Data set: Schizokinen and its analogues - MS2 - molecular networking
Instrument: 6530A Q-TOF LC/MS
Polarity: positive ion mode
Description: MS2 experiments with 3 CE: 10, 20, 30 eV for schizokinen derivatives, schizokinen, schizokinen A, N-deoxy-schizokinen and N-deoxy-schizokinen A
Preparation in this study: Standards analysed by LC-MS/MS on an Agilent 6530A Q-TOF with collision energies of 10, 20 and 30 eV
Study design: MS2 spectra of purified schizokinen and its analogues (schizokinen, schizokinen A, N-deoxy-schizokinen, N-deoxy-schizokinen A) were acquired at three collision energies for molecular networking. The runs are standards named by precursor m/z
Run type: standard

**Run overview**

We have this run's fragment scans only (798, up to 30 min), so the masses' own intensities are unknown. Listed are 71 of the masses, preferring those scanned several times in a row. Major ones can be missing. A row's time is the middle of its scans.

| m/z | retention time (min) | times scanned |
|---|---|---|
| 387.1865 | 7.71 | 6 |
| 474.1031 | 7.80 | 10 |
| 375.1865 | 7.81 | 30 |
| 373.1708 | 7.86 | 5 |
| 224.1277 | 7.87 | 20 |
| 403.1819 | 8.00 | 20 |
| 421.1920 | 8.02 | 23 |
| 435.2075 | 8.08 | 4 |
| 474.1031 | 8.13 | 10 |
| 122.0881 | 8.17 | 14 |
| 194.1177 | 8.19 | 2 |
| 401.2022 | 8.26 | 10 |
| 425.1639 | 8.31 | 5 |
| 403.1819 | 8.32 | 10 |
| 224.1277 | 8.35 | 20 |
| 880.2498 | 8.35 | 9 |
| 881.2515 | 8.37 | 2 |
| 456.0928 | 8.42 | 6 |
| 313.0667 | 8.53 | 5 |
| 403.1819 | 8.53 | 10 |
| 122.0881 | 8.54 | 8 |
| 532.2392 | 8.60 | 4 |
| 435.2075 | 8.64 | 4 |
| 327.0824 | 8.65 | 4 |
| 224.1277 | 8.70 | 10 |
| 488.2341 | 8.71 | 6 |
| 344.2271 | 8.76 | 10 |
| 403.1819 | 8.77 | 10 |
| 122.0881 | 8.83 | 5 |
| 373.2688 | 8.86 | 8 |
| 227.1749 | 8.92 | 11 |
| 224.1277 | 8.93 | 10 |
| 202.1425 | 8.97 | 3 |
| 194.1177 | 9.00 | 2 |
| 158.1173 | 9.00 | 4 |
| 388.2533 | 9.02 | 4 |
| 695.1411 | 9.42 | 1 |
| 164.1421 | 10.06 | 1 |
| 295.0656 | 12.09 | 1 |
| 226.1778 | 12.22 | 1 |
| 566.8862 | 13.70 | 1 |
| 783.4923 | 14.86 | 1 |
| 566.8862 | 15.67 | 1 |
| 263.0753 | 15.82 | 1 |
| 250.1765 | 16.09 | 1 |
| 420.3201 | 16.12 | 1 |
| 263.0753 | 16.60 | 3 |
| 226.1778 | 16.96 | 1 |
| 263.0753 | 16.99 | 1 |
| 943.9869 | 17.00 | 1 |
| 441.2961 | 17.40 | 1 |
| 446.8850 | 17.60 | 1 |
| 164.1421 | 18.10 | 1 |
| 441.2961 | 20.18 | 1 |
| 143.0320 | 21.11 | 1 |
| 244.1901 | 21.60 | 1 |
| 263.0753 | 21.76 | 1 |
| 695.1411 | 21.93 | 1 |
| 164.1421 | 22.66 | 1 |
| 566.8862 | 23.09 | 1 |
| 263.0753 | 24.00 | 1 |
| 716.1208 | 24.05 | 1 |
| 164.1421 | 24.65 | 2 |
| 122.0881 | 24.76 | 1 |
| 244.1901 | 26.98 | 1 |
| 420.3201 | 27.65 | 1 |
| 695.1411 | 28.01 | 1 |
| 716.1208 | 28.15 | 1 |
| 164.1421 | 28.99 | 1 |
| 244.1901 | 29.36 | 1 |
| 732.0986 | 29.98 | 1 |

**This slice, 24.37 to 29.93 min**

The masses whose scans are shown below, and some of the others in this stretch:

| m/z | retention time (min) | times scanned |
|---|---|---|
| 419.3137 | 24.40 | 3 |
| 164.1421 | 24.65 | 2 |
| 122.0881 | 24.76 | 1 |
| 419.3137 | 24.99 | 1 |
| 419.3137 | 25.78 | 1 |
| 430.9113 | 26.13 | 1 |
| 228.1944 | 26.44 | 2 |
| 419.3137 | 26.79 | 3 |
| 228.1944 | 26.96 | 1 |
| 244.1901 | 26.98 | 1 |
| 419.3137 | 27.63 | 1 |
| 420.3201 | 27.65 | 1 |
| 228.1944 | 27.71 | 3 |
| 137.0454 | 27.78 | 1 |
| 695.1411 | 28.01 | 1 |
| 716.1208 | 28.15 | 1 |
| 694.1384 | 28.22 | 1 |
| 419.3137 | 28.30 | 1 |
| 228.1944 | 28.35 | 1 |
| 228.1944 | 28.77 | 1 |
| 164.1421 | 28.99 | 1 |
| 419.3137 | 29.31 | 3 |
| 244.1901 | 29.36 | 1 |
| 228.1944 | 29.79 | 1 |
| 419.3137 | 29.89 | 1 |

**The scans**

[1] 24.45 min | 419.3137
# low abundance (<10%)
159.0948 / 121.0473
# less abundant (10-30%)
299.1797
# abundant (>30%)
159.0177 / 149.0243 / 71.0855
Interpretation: Tentative composition C26H43O4+.

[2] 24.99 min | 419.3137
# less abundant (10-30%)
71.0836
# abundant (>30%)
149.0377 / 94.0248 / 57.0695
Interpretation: [M+H]+ of C26H42O4; a weak lead is Diisononyl phthalate, CC(C)CCCCCCOC(=O)c1ccccc1C(=O)OCCCCCCC(C)C or something close to it. (p = 0.52).
Candidates for C26H42O4 [M+H]+, with the chance of each:
  Diisononyl phthalate, CC(C)CCCCCCOC(=O)c1ccccc1C(=O)OCCCCCCC(C)C: 48%
  Bis(3,5,5-trimethylhexyl) phthalate, CC(CCOC(=O)c1ccccc1C(=O)OCCC(C)CC(C)(C)C)CC(C)(C)C: 3%
  other: 49%
Peaks:
  57.0695 = C4H9+

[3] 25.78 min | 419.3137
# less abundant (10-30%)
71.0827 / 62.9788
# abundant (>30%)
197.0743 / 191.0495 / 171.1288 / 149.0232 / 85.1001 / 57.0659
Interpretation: Tentative composition C24H44NaO4+.

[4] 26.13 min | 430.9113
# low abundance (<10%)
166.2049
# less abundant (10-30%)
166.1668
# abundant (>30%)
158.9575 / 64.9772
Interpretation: Likely salt cluster ion. (p = 0.65)

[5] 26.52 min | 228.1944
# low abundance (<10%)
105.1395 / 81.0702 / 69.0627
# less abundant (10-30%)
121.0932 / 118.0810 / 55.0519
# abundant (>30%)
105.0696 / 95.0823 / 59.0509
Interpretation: Tentative composition C13H26NO2+. This scan alone may not settle the call. Much of the strong signal is not assigned to this ion.

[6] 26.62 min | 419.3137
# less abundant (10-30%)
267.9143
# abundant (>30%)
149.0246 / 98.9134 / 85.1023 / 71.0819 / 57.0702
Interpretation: The ion is C26H43O4+. This scan alone may not settle the call.

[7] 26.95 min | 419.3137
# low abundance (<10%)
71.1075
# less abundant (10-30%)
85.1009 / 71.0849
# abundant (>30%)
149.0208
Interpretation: Likely formula C26H42O4 ([M+H]+, ion C26H43O4+). Much of the strong signal is not assigned to this ion.

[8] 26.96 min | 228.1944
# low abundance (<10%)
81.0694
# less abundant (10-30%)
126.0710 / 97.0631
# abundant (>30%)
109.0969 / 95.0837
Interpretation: Tentative composition C13H26NO2+. Much of the strong signal is not assigned to this ion.

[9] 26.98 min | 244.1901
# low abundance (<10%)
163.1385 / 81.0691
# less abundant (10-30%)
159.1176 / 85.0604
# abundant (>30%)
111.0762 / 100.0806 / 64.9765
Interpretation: Tentative composition C13H26NO3+. This scan alone may not settle the call. Much of the strong signal is not assigned to this ion.

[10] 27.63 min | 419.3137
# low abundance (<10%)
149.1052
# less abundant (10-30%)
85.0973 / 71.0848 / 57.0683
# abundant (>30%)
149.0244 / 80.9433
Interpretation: The ion is C26H43O4+. This scan alone may not settle the call.

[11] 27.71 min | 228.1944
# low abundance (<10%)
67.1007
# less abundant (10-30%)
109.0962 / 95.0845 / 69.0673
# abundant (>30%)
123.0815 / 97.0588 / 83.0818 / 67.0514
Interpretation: Tentative composition C13H26NO2+. This scan alone may not settle the call. Much of the strong signal is not assigned to this ion.

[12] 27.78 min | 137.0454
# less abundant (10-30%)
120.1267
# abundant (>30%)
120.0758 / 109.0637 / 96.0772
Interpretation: Tentative composition C5H5N4O+.

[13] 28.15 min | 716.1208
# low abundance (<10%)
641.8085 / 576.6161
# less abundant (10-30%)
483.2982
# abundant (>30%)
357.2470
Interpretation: Tentative composition C36H30N3NaO6P3+. Another ion of the same compound would help confirm this. Much of the strong signal is not assigned to this ion.

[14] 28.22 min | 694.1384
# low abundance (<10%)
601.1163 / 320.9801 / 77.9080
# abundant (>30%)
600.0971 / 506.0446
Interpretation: Tentative composition C36H31N3O6P3+. This scan alone may not settle the call. (p = 0.63).
Candidates for C36H30N3O6P3 [M+H]+, with the chance of each:
  c1ccc(OP2(Oc3ccccc3)=NP(Oc3ccccc3)(Oc3ccccc3)=NP(Oc3ccccc3)(Oc3ccccc3)=N2)cc1: 36%
  other: 64%
Peaks:
  600.0971 = C30H25N3O5P3+ (C6H6O lost)
  601.1163 = C31H28N2O5P3+ (C5H3NO lost)

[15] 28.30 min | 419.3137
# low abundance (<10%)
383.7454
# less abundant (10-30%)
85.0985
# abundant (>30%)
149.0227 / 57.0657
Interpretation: Likely formula C26H42O4 ([M+H]+, ion C26H43O4+). (p = 0.78).
Peaks:
  149.0227 = C8H5O3+

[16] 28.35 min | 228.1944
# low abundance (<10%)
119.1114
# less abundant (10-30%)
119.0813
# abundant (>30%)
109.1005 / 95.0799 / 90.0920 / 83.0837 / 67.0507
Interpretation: Fragments with one fitting formula: 109.1005 C8H13+.

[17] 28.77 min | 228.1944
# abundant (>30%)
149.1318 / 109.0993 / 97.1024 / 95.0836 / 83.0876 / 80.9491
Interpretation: Tentative composition C13H26NO2+. This spectrum alone may not be enough to confirm it. Much of the strong signal is not assigned to this ion.

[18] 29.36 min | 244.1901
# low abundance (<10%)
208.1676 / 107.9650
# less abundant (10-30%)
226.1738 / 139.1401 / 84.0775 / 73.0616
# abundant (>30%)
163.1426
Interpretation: Tentative composition C13H26NO3+. Much of the strong signal is not assigned to this ion.

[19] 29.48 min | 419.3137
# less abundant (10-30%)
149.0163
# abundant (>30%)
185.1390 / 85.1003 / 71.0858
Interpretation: Tentative composition C26H43O4+. This scan alone may not settle the call. (p = 0.83).
Candidates for C26H42O4 [M+H]+, with the chance of each:
  Diisononyl phthalate, CC(C)CCCCCCOC(=O)c1ccccc1C(=O)OCCCCCCC(C)C: 28%
  other: 72%
Peaks:
  71.0858 = C5H11+
  85.1003 = C6H13+

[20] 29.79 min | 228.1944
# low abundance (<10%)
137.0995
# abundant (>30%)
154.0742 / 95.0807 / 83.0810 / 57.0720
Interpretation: Tentative composition C13H26NO2+. Much of the strong signal is not assigned to this ion.

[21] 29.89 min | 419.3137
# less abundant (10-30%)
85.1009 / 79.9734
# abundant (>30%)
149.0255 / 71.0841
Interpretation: Tentative composition C24H44NaO4+.

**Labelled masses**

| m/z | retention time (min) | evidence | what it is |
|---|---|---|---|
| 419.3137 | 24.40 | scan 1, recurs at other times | tentatively C26H43O4+ (perhaps background, or a peak's tail) |
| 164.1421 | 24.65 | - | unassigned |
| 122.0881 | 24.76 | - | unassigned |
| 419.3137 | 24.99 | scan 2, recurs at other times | tentatively Diisononyl phthalate or an isomer, C26H42O4 [M+H]+, usually a lab contaminant (perhaps background, or a peak's tail) |
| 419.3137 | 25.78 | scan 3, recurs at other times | tentatively C24H44NaO4+ (perhaps background, or a peak's tail) |
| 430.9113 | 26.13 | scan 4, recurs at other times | probably a salt cluster ion (perhaps background, or a peak's tail) |
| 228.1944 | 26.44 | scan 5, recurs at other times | tentatively C13H26NO2+ (the spectrum may be mixed) (perhaps background, or a peak's tail) |
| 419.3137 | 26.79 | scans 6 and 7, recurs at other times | probably C26H42O4 [M+H]+ (the spectrum may be mixed) (perhaps background, or a peak's tail) |
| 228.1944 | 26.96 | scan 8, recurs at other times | tentatively C13H26NO2+ (the spectrum may be mixed) (perhaps background, or a peak's tail) |
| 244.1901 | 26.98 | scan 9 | tentatively C13H26NO3+ (the spectrum may be mixed) |
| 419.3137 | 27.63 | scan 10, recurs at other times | probably C26H43O4+ (perhaps background, or a peak's tail) |
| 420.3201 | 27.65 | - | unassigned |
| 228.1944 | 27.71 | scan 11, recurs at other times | tentatively C13H26NO2+ (the spectrum may be mixed) (perhaps background, or a peak's tail) |
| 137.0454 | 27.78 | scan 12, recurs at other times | tentatively C5H5N4O+ (perhaps background, or a peak's tail) |
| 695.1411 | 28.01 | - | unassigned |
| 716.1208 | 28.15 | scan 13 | tentatively C36H30N3NaO6P3+ (the spectrum may be mixed) |
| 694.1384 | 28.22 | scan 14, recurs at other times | tentatively C36H31N3O6P3+ (perhaps background, or a peak's tail) |
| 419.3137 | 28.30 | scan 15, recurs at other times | probably C26H42O4 [M+H]+ (perhaps background, or a peak's tail) |
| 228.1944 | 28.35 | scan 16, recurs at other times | unassigned (perhaps background, or a peak's tail) |
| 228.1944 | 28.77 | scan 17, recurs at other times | tentatively C13H26NO2+ (the spectrum may be mixed) (perhaps background, or a peak's tail) |
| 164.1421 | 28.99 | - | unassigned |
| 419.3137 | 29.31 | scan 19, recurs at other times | tentatively C26H43O4+ (perhaps background, or a peak's tail) |
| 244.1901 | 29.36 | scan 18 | tentatively C13H26NO3+ (the spectrum may be mixed) |
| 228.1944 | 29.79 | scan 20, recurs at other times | tentatively C13H26NO2+ (the spectrum may be mixed) (perhaps background, or a peak's tail) |
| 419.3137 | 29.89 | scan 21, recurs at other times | tentatively C24H44NaO4+ (perhaps background, or a peak's tail) |